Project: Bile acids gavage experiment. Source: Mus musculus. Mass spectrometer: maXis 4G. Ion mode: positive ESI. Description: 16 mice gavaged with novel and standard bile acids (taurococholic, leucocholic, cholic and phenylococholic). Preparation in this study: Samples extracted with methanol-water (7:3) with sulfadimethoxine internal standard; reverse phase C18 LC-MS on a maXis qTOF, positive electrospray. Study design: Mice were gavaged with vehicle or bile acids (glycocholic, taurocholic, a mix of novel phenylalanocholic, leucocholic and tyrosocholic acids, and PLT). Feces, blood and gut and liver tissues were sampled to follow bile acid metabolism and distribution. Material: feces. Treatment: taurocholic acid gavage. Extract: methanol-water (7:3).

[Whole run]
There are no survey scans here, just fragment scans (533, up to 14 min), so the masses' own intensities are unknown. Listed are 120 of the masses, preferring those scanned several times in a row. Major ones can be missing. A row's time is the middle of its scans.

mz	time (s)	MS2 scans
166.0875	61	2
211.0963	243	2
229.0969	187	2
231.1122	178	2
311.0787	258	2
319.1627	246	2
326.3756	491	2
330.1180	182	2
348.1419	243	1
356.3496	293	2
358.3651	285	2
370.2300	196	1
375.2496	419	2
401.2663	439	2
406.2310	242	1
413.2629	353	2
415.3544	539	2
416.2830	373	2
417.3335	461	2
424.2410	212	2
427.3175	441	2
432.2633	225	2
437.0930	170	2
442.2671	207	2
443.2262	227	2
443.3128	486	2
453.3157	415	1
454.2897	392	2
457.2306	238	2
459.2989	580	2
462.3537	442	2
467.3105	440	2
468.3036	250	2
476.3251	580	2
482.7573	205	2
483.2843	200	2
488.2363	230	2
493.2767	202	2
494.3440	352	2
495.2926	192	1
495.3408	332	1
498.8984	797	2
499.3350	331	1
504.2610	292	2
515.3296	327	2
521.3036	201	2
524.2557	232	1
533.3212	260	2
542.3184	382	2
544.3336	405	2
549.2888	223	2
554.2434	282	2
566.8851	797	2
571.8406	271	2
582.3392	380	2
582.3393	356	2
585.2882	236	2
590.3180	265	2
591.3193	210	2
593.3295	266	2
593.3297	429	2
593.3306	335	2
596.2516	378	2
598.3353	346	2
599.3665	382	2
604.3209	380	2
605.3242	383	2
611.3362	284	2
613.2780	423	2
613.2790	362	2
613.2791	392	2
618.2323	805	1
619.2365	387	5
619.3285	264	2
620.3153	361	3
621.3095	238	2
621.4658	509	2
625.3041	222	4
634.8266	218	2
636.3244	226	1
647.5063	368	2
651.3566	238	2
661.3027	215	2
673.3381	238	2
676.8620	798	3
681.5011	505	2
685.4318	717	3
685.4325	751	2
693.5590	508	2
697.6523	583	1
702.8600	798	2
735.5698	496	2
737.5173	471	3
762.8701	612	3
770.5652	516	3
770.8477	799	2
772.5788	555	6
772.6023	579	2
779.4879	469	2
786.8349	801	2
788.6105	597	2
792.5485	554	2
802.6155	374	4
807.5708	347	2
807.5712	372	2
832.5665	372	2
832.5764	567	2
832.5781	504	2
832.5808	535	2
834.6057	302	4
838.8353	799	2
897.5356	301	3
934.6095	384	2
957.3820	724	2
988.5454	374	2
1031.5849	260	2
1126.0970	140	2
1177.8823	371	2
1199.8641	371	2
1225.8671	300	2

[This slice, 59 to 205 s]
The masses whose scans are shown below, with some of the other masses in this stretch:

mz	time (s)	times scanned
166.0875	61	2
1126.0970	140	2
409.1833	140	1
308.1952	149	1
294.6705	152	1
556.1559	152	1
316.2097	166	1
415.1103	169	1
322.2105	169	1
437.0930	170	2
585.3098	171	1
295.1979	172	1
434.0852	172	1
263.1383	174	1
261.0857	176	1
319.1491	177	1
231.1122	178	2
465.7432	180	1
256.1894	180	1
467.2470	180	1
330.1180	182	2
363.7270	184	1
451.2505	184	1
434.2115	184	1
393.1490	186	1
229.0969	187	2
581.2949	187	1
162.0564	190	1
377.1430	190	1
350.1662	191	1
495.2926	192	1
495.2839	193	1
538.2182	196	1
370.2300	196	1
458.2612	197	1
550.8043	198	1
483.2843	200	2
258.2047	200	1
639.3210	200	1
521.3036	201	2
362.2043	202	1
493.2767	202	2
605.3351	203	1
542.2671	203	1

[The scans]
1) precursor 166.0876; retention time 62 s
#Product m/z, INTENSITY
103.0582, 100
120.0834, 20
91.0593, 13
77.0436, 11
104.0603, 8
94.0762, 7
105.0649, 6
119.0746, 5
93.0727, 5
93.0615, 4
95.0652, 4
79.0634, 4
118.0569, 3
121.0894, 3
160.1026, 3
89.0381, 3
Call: Best ion formula, uncertain: C9H12NO2+. Much of the strong signal is not assigned to this ion.

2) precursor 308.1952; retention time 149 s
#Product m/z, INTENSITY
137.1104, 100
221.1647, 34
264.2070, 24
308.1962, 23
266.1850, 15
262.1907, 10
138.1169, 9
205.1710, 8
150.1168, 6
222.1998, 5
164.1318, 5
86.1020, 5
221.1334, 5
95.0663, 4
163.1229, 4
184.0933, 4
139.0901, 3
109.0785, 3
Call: Best ion formula, uncertain: C16H26N3O3+. This scan alone may not settle the call.

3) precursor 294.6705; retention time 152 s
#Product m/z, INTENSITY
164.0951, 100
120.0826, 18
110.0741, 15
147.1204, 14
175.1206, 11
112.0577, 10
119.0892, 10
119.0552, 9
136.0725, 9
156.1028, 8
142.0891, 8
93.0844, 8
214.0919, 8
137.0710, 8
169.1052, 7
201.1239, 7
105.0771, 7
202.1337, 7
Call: Unknown.

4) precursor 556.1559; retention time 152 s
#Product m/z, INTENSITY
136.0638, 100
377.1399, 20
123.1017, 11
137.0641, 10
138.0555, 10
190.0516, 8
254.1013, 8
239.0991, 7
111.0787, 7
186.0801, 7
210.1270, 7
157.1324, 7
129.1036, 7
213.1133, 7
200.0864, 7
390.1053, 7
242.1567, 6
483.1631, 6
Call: Small ions: 129.1036 C6H13N2O+.

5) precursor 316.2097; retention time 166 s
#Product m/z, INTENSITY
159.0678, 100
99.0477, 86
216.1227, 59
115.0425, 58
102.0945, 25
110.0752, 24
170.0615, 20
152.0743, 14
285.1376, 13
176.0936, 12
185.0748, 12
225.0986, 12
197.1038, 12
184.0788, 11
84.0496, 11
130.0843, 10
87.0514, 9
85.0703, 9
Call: Ion C16H30NO5+, likely [M+H]+ of C16H29NO5; structure open.

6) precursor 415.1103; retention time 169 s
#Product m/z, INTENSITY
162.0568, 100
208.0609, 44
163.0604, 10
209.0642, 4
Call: Composition C20H19N2O8+; not identified further. Another ion of the same compound would help confirm this. Much of the strong signal is not assigned to this ion.

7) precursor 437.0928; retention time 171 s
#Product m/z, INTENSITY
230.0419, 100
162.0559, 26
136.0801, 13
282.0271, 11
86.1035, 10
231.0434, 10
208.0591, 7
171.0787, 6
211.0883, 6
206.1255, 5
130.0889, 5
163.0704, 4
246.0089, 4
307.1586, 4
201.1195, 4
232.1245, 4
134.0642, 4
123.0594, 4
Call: Composition C20H18N2NaO8+; not identified further. This scan alone may not settle the call.
Peak formulas, by exact mass: 162.0559 C9H8NO2+; 163.0704 C5H11N2O4+; 171.0787 C10H12NaO+; 208.0591 C8H11NNaO4+; 211.0883 C13H11N2O+; 230.0419 C10H9NNaO4+

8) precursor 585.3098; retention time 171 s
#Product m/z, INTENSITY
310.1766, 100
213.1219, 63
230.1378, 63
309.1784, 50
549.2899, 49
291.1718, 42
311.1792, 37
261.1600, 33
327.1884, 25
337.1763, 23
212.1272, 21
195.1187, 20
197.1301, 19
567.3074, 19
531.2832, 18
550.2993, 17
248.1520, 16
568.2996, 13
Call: Ion C27H45N4O10+, likely [M+H]+ of C27H44N4O10; structure open.
Structure candidates for C27H44N4O10 [M+H]+, most likely first: 15% CC(C)CC(NCC(=O)C(O)C(O)C(O)CO)C(=O)N1CCCC1C(=O)N1CCCC1C(=O)N1CCCC1C(=O)O (in silico); 5% CCC(C)C(NCC(=O)C(O)C(O)C(O)CO)C(=O)N1CCCC1C(=O)N1CCCC1C(=O)N1CCCC1C(=O)O (in silico); 80% not listed
Peak formulas, by exact mass: 195.1187 C15H15+; 197.1301 C10H17N2O2+; 248.1520 C14H20N2O2+•; 261.1600 C15H21N2O2+; 291.1718 C16H23N2O3+; 309.1784 C11H25N4O6+; 310.1766 C15H24N3O4+; 327.1884 C11H27N4O7+; 337.1763 C17H25N2O5+; 531.2832 C27H39N4O7+ (loss of 3 H2O); 549.2899 C27H41N4O8+ (loss of 2 H2O); 550.2993 C27H42N4O8+•; 567.3074 C27H43N4O9+ (loss of H2O)

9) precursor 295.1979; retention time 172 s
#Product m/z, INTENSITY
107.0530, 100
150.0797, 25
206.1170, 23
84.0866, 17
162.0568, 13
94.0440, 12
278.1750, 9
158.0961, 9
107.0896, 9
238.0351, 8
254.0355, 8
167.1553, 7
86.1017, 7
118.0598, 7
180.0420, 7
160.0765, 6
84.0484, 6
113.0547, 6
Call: Small ions: 167.1553 C10H19N2+.

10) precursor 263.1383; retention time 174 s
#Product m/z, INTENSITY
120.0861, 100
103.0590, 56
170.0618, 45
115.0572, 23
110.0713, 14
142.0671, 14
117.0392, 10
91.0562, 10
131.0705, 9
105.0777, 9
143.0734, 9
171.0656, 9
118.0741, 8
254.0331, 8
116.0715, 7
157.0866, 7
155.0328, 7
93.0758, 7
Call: Ion C14H19N2O3+, likely [M+H]+ of C14H18N2O3; structure open. Much of the strong signal is not assigned to this ion.

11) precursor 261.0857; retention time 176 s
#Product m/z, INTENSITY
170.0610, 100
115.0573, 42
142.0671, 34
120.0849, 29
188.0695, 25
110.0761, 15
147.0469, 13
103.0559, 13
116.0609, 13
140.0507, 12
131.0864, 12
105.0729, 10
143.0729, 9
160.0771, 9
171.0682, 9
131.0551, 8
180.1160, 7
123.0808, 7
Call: Best ion formula, uncertain: C13H13N2O4+.

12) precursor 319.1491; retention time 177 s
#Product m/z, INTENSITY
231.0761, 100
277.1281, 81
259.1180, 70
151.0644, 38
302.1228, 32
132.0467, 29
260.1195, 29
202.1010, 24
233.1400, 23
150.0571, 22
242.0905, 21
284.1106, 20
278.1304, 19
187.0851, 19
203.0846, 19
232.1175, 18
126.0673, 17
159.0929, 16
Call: Best ion formula, uncertain: C14H19N6O3+. This scan alone may not settle the call.
Peak formulas, by exact mass: 126.0673 C5H8N3O+; 159.0929 C10H11N2+; 187.0851 C9H9N5+•; 231.0761 C12H11N2O3+ (loss of C2H8N4); 233.1400 C12H17N4O+ (loss of C2H2N2O2); 242.0905 C11H10N6O+•; 259.1180 C13H15N4O2+ (loss of CH4N2O); 277.1281 C13H17N4O3+ (loss of CH2N2)

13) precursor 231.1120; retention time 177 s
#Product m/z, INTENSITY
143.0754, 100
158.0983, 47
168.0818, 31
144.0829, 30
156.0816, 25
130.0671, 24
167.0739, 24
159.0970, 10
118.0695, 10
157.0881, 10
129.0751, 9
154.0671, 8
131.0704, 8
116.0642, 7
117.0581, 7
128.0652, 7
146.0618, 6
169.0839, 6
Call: Composition C13H15N2O2+; not identified further. Much of the strong signal is not assigned to this ion.

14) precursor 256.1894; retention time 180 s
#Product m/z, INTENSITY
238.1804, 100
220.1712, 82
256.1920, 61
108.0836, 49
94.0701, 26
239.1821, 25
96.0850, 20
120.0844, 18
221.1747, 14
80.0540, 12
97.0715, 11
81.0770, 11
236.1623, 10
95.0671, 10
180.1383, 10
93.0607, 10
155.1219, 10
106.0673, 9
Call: Ion C14H26NO3+, likely [M+H]+ of C14H25NO3; structure open.

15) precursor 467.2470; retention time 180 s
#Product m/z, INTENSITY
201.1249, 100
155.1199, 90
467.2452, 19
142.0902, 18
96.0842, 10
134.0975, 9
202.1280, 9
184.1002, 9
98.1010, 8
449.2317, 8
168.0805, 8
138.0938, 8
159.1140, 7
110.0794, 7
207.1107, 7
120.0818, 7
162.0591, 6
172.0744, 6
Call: Small ions: 134.0975 C9H12N+, 120.0818 C8H10N+.

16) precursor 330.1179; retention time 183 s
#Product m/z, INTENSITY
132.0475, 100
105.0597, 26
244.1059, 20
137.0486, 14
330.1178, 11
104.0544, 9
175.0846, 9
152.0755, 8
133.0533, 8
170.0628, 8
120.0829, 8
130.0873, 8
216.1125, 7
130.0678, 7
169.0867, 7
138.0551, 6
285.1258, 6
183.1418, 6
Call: Best ion formula, uncertain: C15H16N5O4+. This scan alone may not settle the call. Much of the strong signal is not assigned to this ion.

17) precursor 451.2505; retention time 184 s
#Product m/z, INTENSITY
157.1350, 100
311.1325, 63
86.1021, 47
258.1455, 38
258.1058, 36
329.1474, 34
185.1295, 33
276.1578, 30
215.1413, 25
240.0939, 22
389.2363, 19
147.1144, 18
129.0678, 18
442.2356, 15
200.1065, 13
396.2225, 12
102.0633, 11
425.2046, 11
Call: Best ion formula, uncertain: C20H36N4NaO6+. Another ion of the same compound would help confirm this.
Peak formulas, by exact mass: 157.1350 C8H17N2O+; 200.1065 C13H14NO+; 215.1413 C13H20NaO+; 258.1058 C8H17N3NaO5+; 311.1325 C11H20N4NaO5+; 329.1474 C13H21N4O6+

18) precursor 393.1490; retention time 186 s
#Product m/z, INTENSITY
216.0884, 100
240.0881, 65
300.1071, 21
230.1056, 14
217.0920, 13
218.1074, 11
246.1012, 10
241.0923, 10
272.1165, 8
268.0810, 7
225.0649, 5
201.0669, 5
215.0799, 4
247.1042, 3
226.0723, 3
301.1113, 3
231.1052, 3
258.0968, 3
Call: [M+H]+ of C16H20N6O6; best candidate, uncertain: COC(=O)NC(C(=O)OC)C(O)Cc1c(C)nc2n(C)c3nc[nH]c3c(=O)n12.
Structure candidates for C16H20N6O6 [M+H]+, most likely first: 63% COC(=O)NC(C(=O)OC)C(O)Cc1c(C)nc2n(C)c3nc[nH]c3c(=O)n12; 3% COC(=O)NC(CC(O)c1c(C)nc2n(C)c3nc[nH]c3c(=O)n12)C(=O)OC (in silico); 34% not listed
Peak formulas, by exact mass: 201.0669 C11H9N2O2+; 246.1012 C13H14N2O3+•; 268.0810 C12H14NO6+; 300.1071 C11H16N4O6+•

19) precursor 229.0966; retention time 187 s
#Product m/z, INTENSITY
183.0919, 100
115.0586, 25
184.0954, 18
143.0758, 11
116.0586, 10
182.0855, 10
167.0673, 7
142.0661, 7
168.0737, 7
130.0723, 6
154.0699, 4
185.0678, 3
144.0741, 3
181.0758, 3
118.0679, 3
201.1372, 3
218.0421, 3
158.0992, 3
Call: [M+H]+ of C13H12N2O2; best candidate, uncertain: CC1=NC(C(=O)O)Cc2c1[nH]c1ccccc21. This scan alone may not settle the call.
Structure candidates for C13H12N2O2 [M+H]+, most likely first: 66% CC1=NC(C(=O)O)Cc2c1[nH]c1ccccc21; 34% not listed
Peak formulas, by exact mass: 142.0661 C10H8N+ (loss of C3H5NO2); 183.0919 C12H11N2+ (loss of CH2O2)

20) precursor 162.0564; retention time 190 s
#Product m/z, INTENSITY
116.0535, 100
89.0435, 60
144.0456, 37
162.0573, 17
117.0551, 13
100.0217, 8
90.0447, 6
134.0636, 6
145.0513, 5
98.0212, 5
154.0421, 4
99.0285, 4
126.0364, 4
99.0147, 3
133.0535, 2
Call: Best ion formula, uncertain: C6H12NO2S+. This spectrum alone may not be enough to confirm it.

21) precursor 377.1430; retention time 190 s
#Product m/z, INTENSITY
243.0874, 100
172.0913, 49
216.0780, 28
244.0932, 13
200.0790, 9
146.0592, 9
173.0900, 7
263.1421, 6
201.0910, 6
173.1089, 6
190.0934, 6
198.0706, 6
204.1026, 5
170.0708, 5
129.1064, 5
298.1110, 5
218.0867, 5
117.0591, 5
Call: [M+H]+ of C17H20N4O6, probably Riboflavin, Cc1cc2nc3c(=O)[nH]c(=O)nc-3n(CC(O)C(O)C(O)CO)c2cc1C. Class: Pteridines and derivatives.
Structure candidates for C17H20N4O6 [M+H]+, most likely first: 87% Riboflavin, Cc1cc2nc3c(=O)[nH]c(=O)nc-3n(CC(O)C(O)C(O)CO)c2cc1C; 13% not listed
Peak formulas, by exact mass: 170.0708 C10H8N3+; 173.1089 C11H13N2+; 201.0910 C13H13O2+; 204.1026 C12H14NO2+; 216.0780 C11H10N3O2+

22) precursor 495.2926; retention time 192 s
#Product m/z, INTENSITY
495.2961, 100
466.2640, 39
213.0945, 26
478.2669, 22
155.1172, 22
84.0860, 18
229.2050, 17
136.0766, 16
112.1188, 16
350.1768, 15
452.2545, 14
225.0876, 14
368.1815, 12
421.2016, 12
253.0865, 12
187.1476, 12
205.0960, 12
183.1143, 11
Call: Ion C28H39N4O4+, likely [M+H]+ of C28H38N4O4; structure open. This scan alone may not settle the call.
Peak formulas, by exact mass: 136.0766 C8H10NO+; 155.1172 C8H15N2O+; 183.1143 C9H15N2O2+; 187.1476 C14H19+; 205.0960 C11H13N2O2+; 225.0876 C10H13N2O4+; 253.0865 C16H13O3+; 350.1768 C22H24NO3+; 421.2016 C24H27N3O4+•; 452.2545 C26H34N3O4+ (loss of C2H5N); 495.2961 C28H39N4O4+ (precursor)

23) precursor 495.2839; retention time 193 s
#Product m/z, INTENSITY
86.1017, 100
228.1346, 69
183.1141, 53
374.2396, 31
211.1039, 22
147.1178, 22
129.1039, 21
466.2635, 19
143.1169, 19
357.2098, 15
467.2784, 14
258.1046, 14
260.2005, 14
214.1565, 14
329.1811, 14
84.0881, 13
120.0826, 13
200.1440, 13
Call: Small ions: 147.1178 C11H15+.

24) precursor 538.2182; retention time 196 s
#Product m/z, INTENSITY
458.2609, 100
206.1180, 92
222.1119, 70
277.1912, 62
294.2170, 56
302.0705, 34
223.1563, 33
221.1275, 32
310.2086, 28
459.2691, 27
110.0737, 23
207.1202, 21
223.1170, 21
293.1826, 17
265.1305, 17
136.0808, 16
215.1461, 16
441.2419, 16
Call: Ion C25H36N3O8S+, likely [M+H]+ of C25H35N3O8S; structure open. This scan alone may not settle the call.
Peak formulas, by exact mass: 206.1180 C12H16NO2+; 215.1461 C12H23OS+; 221.1275 C12H17N2O2+; 222.1119 C12H16NO3+; 223.1563 C13H21NO2+•; 277.1912 C16H25N2O2+; 294.2170 C16H28N3O2+; 302.0705 C12H16NO6S+; 441.2419 C25H33N2O5+ (loss of H3NO3S)

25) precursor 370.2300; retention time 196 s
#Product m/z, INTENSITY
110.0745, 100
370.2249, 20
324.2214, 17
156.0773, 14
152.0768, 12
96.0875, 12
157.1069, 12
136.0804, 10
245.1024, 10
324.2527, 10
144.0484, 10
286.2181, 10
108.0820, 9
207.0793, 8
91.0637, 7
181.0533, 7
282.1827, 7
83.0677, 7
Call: Best ion formula, uncertain: C18H32N3O5+. This scan alone may not settle the call. Much of the strong signal is not assigned to this ion.

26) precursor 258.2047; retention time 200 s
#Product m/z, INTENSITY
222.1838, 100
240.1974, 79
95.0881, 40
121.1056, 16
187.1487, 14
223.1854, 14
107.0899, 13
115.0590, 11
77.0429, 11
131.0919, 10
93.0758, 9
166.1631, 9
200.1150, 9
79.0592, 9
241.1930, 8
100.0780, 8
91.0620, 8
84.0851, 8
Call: Ion C14H28NO3+, likely [M+H]+ of C14H27NO3; structure open.

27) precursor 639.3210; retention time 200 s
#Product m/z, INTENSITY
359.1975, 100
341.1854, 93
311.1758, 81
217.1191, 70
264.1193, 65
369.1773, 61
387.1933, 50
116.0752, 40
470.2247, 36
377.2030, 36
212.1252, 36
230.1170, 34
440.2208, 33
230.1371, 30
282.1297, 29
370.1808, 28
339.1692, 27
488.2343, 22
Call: Ion C30H47N4O11+, likely [M+H]+ of C30H46N4O11; structure open.
Structure candidates for C30H46N4O11 [M+H]+, most likely first: 15% CC(C)CC(NC(=O)C(Cc1ccccc1)NCC(=O)C(O)C(O)C(O)CO)C(=O)NC(C(=O)N1CCCC1C(=O)O)C(C)O (in silico); 85% not listed
Peak formulas, by exact mass: 212.1252 C6H18N3O5+; 217.1191 C9H17N2O4+; 230.1170 C14H16NO2+; 264.1193 C9H18N3O6+; 311.1758 C19H23N2O2+; 341.1854 C20H25N2O3+; 359.1975 C20H27N2O4+; 377.2030 C15H29N4O7+; 387.1933 C21H27N2O5+; 440.2208 C26H32O6+•

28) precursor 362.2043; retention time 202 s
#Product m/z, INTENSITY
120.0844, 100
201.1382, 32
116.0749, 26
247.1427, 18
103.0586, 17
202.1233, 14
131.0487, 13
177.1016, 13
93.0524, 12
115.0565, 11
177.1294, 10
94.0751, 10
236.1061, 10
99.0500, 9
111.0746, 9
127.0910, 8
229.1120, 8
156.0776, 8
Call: Best ion formula, uncertain: C19H28N3O4+. Much of the strong signal is not assigned to this ion.

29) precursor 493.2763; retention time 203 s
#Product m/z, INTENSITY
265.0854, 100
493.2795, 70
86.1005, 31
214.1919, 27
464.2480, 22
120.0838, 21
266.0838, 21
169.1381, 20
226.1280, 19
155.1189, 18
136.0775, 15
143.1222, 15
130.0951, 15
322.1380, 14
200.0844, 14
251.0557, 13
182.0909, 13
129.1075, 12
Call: [M+H]+ of C28H36N4O4; a weak lead is O=C1C2c3cc(ccc3OC2c2ccc(O)cc2)C2CC(O)=NCCCN1CCCCNCCCN2 or something close to it. This scan alone may not settle the call.
Structure candidates for C28H36N4O4 [M+H]+, most likely first: 28% O=C1C2c3cc(ccc3OC2c2ccc(O)cc2)C2CC(O)=NCCCN1CCCCNCCCN2; 10% O=C1CC2NCCCNCCCCN(CCCN1)C(=O)C=Cc1ccc(O)c(c1)Oc1ccc2cc1; 9% O=C1CC2NCCCNCCCCN(CCCN1)C(=O)C1c3c(cccc32)OC1c1ccc(O)cc1; 5% O=C1CC2NCCCCNCCCN(CCCN1)C(=O)C1c3cc2ccc3OC1c1ccc(O)cc1; 48% not listed
Peak formulas, by exact mass: 155.1189 C8H15N2O+; 200.0844 C13H12O2+•; 214.1919 C11H24N3O+; 251.0557 C13H7N4O2+; 265.0854 C17H13O3+; 266.0838 C19H10N2+•; 493.2795 C28H37N4O4+ (precursor)

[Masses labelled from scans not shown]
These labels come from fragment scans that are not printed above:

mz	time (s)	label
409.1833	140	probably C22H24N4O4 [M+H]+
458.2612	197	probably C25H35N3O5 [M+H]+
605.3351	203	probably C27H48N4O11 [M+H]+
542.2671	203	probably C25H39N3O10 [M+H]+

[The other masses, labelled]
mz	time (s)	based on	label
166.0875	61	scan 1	tentatively C9H12NO2+ (the spectrum may be mixed)
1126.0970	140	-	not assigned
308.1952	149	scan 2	tentatively C16H26N3O3+
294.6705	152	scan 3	not assigned
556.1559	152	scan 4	not assigned
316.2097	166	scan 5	probably C16H29NO5 [M+H]+
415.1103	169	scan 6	probably C20H19N2O8+ (the spectrum may be mixed)
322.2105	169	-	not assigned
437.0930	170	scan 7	probably C20H18N2NaO8+
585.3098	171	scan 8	probably C27H44N4O10 [M+H]+
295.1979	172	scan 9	not assigned
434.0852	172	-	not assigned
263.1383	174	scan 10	probably C14H18N2O3 [M+H]+ (the spectrum may be mixed)
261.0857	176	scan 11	tentatively C13H13N2O4+
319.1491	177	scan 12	tentatively C14H19N6O3+
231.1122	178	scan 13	probably C13H15N2O2+ (the spectrum may be mixed)
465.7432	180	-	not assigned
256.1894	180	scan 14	probably C14H25NO3 [M+H]+
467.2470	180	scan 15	not assigned
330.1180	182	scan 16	tentatively C15H16N5O4+ (the spectrum may be mixed)
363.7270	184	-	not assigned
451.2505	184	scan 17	tentatively C20H36N4NaO6+
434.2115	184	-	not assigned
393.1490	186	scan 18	tentatively COC(=O)NC(C(=O)OC)C(O)Cc1c(C)nc2n(C)c3nc[nH]c3c(=O)n12, C16H20N6O6 [M+H]+
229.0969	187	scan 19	tentatively CC1=NC(C(=O)O)Cc2c1[nH]c1ccccc21, C13H12N2O2 [M+H]+
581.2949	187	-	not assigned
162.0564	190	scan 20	tentatively C6H12NO2S+
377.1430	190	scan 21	likely Riboflavin, C17H20N4O6 [M+H]+
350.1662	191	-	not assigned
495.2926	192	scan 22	probably C28H38N4O4 [M+H]+
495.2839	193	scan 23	not assigned
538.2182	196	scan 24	probably C25H35N3O8S [M+H]+
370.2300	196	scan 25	tentatively C18H32N3O5+ (the spectrum may be mixed)
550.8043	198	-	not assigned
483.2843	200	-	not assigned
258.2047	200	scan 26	probably C14H27NO3 [M+H]+
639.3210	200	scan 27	probably C30H46N4O11 [M+H]+
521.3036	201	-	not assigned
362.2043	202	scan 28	tentatively C19H28N3O4+ (the spectrum may be mixed)
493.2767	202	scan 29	tentatively O=C1C2c3cc(ccc3OC2c2ccc(O)cc2)C2CC(O)=NCCCN1CCCCNCCCN2 or an isomer, C28H36N4O4 [M+H]+